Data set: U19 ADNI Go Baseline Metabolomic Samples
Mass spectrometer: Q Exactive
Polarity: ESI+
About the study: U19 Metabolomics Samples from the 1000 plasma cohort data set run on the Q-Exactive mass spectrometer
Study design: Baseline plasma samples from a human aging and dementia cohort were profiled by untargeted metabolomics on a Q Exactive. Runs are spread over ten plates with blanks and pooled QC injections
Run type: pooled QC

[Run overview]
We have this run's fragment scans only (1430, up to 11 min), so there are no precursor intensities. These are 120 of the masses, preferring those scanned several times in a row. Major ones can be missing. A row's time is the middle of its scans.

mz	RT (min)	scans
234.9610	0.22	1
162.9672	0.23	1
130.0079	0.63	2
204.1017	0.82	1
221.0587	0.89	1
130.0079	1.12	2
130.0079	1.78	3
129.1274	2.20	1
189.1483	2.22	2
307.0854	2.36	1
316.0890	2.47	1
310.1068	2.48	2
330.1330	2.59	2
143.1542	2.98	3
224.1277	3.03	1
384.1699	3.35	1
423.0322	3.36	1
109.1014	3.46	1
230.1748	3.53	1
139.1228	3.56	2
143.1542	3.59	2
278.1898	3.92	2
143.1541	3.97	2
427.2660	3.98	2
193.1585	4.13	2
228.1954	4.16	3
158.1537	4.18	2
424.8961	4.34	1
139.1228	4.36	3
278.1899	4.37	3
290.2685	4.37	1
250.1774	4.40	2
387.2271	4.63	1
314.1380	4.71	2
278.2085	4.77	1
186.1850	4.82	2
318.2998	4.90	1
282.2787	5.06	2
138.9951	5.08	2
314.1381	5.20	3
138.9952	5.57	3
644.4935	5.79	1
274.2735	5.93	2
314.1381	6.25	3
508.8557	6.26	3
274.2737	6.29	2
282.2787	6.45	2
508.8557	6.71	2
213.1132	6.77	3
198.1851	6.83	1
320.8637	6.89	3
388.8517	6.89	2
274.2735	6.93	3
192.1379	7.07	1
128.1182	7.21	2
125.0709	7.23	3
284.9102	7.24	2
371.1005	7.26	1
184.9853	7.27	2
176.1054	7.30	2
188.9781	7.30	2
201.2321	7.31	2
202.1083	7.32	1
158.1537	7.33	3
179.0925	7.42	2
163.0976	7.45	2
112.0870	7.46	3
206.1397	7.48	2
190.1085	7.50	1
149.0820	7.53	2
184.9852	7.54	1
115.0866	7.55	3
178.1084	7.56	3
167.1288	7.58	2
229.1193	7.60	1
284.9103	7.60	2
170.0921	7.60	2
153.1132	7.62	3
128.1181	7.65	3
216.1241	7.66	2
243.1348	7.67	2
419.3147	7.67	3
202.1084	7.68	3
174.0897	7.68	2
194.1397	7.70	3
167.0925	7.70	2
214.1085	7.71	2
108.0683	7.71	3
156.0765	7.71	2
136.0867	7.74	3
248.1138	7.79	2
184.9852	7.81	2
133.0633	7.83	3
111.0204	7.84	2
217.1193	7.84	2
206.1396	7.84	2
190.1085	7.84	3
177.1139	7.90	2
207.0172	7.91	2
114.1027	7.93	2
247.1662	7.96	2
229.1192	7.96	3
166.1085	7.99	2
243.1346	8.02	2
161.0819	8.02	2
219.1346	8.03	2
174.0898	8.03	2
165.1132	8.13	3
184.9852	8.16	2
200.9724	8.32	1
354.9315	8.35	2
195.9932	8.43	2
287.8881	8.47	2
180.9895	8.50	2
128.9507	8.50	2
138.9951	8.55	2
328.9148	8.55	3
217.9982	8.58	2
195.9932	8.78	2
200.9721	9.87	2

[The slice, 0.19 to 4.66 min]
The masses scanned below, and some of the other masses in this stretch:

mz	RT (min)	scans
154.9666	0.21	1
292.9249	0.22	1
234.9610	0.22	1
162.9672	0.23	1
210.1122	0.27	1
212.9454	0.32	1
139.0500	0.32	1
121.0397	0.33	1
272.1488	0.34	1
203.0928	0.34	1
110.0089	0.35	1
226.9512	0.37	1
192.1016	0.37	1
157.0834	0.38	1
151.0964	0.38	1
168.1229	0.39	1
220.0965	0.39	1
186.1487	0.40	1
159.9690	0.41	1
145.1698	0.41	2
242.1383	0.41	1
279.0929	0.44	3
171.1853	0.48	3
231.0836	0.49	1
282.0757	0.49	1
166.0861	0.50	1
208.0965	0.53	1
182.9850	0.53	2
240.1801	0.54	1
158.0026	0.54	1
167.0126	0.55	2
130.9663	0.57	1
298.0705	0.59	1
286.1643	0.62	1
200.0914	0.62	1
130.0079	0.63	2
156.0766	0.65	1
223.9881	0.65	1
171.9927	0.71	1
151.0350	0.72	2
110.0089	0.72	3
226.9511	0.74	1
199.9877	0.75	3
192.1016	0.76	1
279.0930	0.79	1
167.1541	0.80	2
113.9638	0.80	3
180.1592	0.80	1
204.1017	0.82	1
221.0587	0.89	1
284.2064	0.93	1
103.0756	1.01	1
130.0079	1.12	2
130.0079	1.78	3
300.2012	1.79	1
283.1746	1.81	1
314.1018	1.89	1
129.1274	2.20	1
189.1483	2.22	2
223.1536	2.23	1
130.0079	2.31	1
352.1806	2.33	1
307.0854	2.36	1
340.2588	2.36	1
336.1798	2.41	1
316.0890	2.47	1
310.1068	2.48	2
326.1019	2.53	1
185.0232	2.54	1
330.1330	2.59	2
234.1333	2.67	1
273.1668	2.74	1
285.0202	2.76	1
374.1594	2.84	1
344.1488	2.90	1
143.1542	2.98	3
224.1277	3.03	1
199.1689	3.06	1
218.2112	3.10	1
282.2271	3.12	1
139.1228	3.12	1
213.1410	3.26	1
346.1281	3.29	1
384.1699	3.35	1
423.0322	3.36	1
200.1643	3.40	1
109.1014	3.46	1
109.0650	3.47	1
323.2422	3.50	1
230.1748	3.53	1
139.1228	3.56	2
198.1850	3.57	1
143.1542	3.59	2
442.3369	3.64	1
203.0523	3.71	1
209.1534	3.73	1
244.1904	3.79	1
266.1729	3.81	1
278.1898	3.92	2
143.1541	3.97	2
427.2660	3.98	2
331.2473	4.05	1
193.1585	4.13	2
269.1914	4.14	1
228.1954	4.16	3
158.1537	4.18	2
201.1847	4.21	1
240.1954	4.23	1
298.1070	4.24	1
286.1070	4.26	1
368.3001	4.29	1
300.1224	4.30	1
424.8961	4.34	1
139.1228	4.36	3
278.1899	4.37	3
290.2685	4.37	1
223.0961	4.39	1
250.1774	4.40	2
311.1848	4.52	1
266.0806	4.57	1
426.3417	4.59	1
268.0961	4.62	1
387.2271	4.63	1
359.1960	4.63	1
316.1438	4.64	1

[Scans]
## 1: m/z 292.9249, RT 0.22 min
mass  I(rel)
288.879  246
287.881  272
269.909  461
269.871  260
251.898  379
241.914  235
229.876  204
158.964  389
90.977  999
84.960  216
Reads as inorganic or metal-containing ion.

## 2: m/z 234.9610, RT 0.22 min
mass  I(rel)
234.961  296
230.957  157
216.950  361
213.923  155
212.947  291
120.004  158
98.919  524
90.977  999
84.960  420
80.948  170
Reads as inorganic or metal-containing ion.

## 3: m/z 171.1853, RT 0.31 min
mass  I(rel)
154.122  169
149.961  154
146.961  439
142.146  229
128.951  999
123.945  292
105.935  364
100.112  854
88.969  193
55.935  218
Reads as inorganic or metal-containing ion.

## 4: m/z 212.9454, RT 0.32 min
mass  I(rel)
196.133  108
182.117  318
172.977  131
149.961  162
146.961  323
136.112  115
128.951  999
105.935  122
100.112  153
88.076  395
Reads as iron adduct ion (FeC4H6O5Na+).

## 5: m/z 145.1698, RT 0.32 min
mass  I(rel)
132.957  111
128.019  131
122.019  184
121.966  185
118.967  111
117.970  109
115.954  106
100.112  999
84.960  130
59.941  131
C8H21N2+; most likely C8H20N2 as [M+H]+. No structure assigned. Some main peaks are unassigned, so the spectrum may be mixed.

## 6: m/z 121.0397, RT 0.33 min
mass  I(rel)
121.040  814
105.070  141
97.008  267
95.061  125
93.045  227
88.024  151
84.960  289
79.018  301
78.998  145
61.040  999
The ion is C6H5N2O+. This scan alone may not settle the call.

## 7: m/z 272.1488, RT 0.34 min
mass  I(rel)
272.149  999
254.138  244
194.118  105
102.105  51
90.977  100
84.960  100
Ion formula probably C13H22NO5+.
Peak formulas, by exact mass: 272.149 C13H22NO5+ (precursor) | 254.138 C13H20NO4+ (loss of H2O) | 194.118 C11H16NO2+ (loss of C2H6O3)

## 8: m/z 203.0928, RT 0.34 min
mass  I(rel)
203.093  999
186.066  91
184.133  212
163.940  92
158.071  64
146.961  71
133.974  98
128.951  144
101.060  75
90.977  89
Losses from the precursor: NH3 to 186.066, CH3NO to 158.071. Fragments with one fitting formula: 158.071 C9H8N3+, 101.060 C5H9O2+.

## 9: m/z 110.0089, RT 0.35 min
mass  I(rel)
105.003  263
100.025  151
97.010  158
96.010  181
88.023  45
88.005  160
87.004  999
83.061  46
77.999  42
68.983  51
Reads as magnesium adduct ion (MgC3H4NO2+).

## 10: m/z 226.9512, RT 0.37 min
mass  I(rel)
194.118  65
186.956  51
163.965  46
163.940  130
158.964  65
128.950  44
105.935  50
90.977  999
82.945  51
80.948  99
Reads as salt cluster ion.

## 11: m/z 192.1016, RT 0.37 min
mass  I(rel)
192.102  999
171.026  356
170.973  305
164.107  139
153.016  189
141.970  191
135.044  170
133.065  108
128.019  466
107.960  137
Ion formula probably C11H14NO2+. Some main peaks are unassigned, so the spectrum may be mixed.

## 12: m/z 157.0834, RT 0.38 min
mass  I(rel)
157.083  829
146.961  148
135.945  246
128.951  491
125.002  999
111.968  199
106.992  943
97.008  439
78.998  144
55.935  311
The ion is C6H14NaO3+. This ion alone may not settle the call. Some main peaks are unassigned, so the spectrum may be mixed.

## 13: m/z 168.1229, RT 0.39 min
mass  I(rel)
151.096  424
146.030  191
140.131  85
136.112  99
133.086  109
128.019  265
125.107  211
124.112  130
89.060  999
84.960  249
C6H18NO4+; most likely C6H14O4 as [M+NH4]+. No structure assigned. This scan alone may not settle the call.
Candidates for C6H14O4 [M+NH4]+, with the chance of each: Triethylene glycol, OCCOCCOCCO (0.38) | not listed (0.62)
Peak formulas, by exact mass: 151.096 C6H15O4+ (loss of NH3) | 133.086 C6H13O3+ (loss of H2O + NH3) | 89.060 C4H9O2+

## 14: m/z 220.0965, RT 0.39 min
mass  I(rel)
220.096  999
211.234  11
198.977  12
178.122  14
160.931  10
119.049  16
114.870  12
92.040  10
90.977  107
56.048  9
Ion formula probably C12H14NO3+. This scan alone may not settle the call.

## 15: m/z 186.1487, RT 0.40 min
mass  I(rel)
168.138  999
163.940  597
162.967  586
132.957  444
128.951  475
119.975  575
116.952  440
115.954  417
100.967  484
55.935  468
C10H20NO2+; most likely C10H19NO2 as [M+H]+. No structure assigned. Some main peaks are unassigned, so the spectrum may be mixed.

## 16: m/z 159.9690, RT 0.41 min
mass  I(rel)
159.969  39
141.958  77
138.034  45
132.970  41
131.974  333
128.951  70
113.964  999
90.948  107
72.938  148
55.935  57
Reads as inorganic or metal-containing ion.

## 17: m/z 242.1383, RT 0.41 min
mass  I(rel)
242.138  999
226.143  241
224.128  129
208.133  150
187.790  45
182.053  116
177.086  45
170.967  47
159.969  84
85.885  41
Ion formula probably C12H20NO4+.

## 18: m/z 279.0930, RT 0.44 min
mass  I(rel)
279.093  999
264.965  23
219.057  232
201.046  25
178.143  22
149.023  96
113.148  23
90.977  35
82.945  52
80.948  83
Ion formula probably C18H16OP+. This scan alone may not settle the call.

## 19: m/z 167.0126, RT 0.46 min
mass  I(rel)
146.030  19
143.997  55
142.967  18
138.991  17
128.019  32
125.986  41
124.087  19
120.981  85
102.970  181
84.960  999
Reads as inorganic or metal-containing ion.

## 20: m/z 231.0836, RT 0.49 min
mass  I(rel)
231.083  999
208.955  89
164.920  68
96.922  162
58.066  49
Ion formula probably C8H16NaO6+. This ion alone may not settle the call.

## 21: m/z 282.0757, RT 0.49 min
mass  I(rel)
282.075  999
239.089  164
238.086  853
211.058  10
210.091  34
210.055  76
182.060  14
C16H12NO4+; most likely C16H11NO4 as [M+H]+. No structure assigned.
Peak formulas, by exact mass: 282.075 C16H12NO4+ (precursor) | 238.086 C15H12NO2+ (loss of CO2) | 210.091 C14H12NO+ (loss of C2O3) | 210.055 C13H8NO2+ (loss of C3H4O2)

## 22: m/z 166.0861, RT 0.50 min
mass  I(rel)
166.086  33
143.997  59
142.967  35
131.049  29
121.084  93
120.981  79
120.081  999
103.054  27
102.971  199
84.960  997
The ion is C9H12NO2+. This scan alone may not settle the call. Some main peaks are unassigned, so the spectrum may be mixed.

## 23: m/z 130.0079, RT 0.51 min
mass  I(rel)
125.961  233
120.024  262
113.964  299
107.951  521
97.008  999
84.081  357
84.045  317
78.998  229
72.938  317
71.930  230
Not annotated.

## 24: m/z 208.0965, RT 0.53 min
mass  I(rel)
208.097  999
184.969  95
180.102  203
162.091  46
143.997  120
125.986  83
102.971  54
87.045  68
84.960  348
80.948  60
Ion formula probably C11H14NO3+. This scan alone may not settle the call.

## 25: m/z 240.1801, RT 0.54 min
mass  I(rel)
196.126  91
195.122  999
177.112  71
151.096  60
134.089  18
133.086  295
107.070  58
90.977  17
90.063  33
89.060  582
[M+NH4]+ of C10H22O5, probably 3,6,9,12-Tetraoxatetradecan-1-ol, CCOCCOCCOCCOCCO. Class: Organooxygen compounds.
Candidates for C10H22O5 [M+NH4]+, with the chance of each: 3,6,9,12-Tetraoxatetradecan-1-ol, CCOCCOCCOCCOCCO (0.73) | not listed (0.27)
Peak formulas, by exact mass: 195.122 C8H19O5+ (loss of C2H7N) | 177.112 C8H17O4+ | 151.096 C6H15O4+ (*OCCOCCOCCO) | 107.070 C4H11O3+ (*OCCOCCO) | 89.060 C4H9O2+

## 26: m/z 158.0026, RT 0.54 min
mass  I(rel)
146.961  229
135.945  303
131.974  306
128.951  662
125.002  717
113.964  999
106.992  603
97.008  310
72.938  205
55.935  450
Reads as inorganic or metal-containing ion. This scan alone may not settle the call.

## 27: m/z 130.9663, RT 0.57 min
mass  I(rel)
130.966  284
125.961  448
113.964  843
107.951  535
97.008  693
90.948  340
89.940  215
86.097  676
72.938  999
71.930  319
Reads as iron adduct ion (FeC2H5NO2+).

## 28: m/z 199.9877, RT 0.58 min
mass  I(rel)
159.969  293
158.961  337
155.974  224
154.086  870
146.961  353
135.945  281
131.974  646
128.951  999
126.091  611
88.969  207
Reads as inorganic or metal-containing ion.

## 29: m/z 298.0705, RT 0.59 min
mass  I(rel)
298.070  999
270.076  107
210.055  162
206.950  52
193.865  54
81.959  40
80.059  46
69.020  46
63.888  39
Ion formula probably C16H12NO5+.
Candidates for C16H11NO5 [M+H]+, with the chance of each: COC(=O)c1cncc(C=C2Oc3cc(O)ccc3C2=O)c1 (0.26) | COC(=O)c1ccc(C=C2N=C(c3ccco3)OC2=O)cc1 (0.04) | not listed (0.70)
Peak formulas, by exact mass: 298.070 C16H12NO5+ (precursor) | 270.076 C15H12NO4+ (loss of CO) | 210.055 C13H8NO2+ (loss of C3H4O3)

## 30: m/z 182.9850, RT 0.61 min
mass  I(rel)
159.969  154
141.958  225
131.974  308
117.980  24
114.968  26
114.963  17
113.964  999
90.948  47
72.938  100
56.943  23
Reads as inorganic or metal-containing ion.

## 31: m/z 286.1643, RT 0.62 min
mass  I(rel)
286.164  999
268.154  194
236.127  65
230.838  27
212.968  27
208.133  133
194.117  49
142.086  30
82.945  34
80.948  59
Ion formula probably C14H24NO5+.
Peak formulas, by exact mass: 286.164 C14H24NO5+ (precursor) | 268.154 C14H22NO4+ (loss of H2O) | 208.133 C12H18NO2+ (loss of C2H6O3) | 194.117 C11H16NO2+ (loss of C3H8O3) | 142.086 C7H12NO2+

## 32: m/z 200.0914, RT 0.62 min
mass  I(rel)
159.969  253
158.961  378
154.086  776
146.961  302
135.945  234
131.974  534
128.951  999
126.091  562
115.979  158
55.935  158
Ion formula probably C9H14NO4+. This scan alone may not settle the call. Some main peaks are unassigned, so the spectrum may be mixed.

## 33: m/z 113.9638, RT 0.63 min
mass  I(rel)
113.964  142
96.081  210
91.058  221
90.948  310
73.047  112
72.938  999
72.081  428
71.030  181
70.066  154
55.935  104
Reads as iron adduct ion (FeC2H4NO+).

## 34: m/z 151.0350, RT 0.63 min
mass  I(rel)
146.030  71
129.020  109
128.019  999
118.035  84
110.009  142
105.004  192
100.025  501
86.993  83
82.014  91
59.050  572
Reads as magnesium adduct ion (MgC5H7N2O2+). This scan alone may not settle the call.

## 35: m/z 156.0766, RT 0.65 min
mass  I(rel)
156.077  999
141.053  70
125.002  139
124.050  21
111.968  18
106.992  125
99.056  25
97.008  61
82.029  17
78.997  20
C6H10N3O2+; most likely C6H9N3O2 as [M+H]+. No structure assigned.

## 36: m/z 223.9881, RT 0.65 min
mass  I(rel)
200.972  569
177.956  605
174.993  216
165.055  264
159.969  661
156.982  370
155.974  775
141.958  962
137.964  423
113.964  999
Reads as inorganic or metal-containing ion.

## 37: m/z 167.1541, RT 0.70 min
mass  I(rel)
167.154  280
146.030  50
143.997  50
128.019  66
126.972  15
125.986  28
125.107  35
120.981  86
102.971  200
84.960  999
Ion formula probably C10H19N2+. The call may need more than this one scan. Some main peaks are unassigned, so the spectrum may be mixed.

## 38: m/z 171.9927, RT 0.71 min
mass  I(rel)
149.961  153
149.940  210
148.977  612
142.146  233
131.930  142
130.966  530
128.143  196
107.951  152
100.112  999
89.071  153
Reads as inorganic or metal-containing ion.

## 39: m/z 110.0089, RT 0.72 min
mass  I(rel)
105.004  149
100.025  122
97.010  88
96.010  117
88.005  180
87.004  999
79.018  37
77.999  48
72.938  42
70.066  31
Reads as magnesium adduct ion (MgC3H4NO2+).

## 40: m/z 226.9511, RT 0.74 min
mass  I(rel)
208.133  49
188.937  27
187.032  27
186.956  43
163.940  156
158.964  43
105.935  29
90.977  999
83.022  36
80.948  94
Reads as salt cluster ion.

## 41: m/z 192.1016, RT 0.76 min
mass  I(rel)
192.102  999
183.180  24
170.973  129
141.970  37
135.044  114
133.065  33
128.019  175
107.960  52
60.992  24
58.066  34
Ion formula probably C11H14NO2+. This scan alone may not settle the call.

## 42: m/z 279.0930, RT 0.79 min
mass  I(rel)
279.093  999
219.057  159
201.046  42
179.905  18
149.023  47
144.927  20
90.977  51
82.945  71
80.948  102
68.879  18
The ion is C18H16OP+. This scan alone may not settle the call.

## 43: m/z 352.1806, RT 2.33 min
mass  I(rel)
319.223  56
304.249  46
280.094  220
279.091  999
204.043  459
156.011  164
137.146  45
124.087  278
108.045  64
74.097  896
Fragments with one fitting formula: 124.087 C6H10N3+, 108.045 C6H6NO+, 74.097 C4H12N+.

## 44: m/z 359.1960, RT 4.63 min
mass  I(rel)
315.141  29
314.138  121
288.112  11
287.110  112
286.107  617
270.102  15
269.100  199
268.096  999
Ion formula probably C20H27N2O4+. Some main peaks are unassigned, so the spectrum may be mixed.

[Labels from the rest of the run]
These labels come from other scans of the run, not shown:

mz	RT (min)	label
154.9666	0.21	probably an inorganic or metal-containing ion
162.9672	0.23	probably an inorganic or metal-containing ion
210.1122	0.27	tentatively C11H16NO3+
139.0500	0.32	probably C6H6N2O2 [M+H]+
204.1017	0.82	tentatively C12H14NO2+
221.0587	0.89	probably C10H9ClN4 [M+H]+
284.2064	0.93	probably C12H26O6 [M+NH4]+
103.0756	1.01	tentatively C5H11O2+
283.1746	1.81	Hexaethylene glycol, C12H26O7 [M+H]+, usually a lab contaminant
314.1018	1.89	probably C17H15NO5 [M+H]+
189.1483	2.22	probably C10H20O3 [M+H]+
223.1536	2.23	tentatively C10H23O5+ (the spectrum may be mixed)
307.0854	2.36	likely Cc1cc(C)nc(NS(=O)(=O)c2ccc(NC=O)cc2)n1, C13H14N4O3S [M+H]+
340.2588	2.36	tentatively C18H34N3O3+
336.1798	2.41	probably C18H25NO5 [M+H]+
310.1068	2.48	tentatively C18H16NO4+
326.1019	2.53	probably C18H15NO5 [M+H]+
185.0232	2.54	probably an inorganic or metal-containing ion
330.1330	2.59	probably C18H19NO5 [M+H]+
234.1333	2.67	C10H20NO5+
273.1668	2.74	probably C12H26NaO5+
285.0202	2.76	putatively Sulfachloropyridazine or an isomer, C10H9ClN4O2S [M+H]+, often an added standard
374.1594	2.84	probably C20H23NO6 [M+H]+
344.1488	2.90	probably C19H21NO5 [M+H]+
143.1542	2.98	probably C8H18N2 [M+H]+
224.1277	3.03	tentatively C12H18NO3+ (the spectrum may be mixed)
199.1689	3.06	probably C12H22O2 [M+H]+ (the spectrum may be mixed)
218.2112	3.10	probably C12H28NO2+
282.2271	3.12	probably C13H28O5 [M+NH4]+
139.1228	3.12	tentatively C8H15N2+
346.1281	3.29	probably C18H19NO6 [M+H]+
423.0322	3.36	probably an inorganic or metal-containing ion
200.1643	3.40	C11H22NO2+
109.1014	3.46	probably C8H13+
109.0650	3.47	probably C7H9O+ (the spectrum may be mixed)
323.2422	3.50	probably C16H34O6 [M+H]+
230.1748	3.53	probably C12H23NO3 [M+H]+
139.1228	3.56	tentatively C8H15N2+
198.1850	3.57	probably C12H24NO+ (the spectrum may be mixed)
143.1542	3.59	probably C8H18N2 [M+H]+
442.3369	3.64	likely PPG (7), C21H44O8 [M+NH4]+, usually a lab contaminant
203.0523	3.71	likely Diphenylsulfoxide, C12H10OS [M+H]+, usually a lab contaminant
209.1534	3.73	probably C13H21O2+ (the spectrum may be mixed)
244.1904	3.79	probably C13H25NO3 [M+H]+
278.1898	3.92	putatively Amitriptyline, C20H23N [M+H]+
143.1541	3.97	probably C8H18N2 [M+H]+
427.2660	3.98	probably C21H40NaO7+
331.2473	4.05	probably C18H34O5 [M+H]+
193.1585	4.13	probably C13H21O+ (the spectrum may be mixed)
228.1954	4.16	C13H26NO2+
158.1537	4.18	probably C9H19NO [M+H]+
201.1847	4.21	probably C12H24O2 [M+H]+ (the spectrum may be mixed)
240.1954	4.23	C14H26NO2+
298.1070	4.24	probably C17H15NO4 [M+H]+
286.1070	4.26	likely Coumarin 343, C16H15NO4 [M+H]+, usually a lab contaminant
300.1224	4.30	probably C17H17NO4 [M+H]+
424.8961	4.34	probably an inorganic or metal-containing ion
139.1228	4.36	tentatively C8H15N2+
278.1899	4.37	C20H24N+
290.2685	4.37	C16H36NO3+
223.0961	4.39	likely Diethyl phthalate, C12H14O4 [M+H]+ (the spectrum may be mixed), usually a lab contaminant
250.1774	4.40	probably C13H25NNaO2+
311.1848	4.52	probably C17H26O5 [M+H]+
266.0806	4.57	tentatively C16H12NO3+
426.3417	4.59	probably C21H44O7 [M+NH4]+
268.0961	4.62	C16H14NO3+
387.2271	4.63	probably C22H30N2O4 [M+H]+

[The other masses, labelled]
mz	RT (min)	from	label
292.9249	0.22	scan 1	probably an inorganic or metal-containing ion
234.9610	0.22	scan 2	probably an inorganic or metal-containing ion
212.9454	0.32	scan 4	probably an iron adduct ion
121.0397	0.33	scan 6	probably C6H5N2O+
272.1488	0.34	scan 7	tentatively C13H22NO5+
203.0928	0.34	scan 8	no label
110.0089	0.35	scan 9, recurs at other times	probably a magnesium adduct ion (perhaps background, or a peak's tail)
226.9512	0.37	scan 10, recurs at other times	probably a salt cluster ion (perhaps background, or a peak's tail)
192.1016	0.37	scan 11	tentatively C11H14NO2+ (the spectrum may be mixed)
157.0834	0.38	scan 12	probably C6H14NaO3+ (the spectrum may be mixed)
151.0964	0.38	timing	probably [M+H]+ of the molecule that gives 168.1229 (C6H14O4)
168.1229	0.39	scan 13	probably C6H14O4 [M+NH4]+
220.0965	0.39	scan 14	tentatively C12H14NO3+
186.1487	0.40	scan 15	probably C10H19NO2 [M+H]+ (the spectrum may be mixed)
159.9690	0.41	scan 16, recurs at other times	probably an inorganic or metal-containing ion (perhaps background, or a peak's tail)
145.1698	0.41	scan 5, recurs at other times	probably C8H20N2 [M+H]+ (the spectrum may be mixed) (perhaps background, or a peak's tail)
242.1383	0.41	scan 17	tentatively C12H20NO4+
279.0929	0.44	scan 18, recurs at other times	tentatively C18H16OP+ (perhaps background, or a peak's tail)
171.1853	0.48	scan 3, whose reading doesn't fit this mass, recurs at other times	no label (perhaps background, or a peak's tail)
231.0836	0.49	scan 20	tentatively C8H16NaO6+
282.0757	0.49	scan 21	probably C16H11NO4 [M+H]+
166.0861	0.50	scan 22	probably C9H12NO2+ (the spectrum may be mixed)
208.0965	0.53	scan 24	tentatively C11H14NO3+
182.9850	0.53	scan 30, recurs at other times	probably an inorganic or metal-containing ion (perhaps background, or a peak's tail)
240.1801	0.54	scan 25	likely 3,6,9,12-Tetraoxatetradecan-1-ol, C10H22O5 [M+NH4]+, usually a lab contaminant
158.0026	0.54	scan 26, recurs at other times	probably an inorganic or metal-containing ion (perhaps background, or a peak's tail)
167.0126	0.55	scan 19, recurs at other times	probably an inorganic or metal-containing ion (perhaps background, or a peak's tail)
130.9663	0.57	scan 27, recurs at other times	probably an iron adduct ion (perhaps background, or a peak's tail)
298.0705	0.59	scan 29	tentatively C16H12NO5+
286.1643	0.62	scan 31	tentatively C14H24NO5+
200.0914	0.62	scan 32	tentatively C9H14NO4+ (the spectrum may be mixed)
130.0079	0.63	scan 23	no label
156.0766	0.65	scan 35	probably C6H9N3O2 [M+H]+
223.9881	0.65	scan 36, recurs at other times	probably an inorganic or metal-containing ion (perhaps background, or a peak's tail)
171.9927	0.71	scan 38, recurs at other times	probably an inorganic or metal-containing ion (perhaps background, or a peak's tail)
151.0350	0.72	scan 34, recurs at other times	probably a magnesium adduct ion (perhaps background, or a peak's tail)
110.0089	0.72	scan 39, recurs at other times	probably a magnesium adduct ion (perhaps background, or a peak's tail)
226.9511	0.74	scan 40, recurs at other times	probably a salt cluster ion (perhaps background, or a peak's tail)
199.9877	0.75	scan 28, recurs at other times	probably an inorganic or metal-containing ion (perhaps background, or a peak's tail)
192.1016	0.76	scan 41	tentatively C11H14NO2+
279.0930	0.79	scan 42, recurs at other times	probably C18H16OP+ (perhaps background, or a peak's tail)
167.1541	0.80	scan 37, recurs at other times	tentatively C10H19N2+ (the spectrum may be mixed) (perhaps background, or a peak's tail)
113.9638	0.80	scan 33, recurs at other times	probably an iron adduct ion (perhaps background, or a peak's tail)
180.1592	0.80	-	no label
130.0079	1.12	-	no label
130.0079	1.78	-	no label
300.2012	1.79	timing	probably [M+NH4]+ of the molecule that gives 283.1746 (Hexaethylene glycol), usually a lab contaminant
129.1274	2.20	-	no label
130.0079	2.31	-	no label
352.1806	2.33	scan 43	no label
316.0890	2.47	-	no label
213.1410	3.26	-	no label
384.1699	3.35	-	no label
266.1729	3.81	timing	probably [M+Na]+ of the molecule that gives 244.1904 (C13H25NO3)
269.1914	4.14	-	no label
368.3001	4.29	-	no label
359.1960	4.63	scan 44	tentatively C20H27N2O4+ (the spectrum may be mixed)
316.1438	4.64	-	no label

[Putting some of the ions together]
- At 0.39 min, 2 masses probably come from one molecule, C6H14O4: 168.1229 [M+NH4]+ and 151.0964 [M+H]+.
- At 1.81 min, 2 masses probably come from one molecule, Hexaethylene glycol (C12H26O7), usually a lab contaminant: 283.1746 [M+H]+ and 300.2012 [M+NH4]+.
- At 3.79 min, 2 masses probably come from one molecule, C13H25NO3: 244.1904 [M+H]+ and 266.1729 [M+Na]+.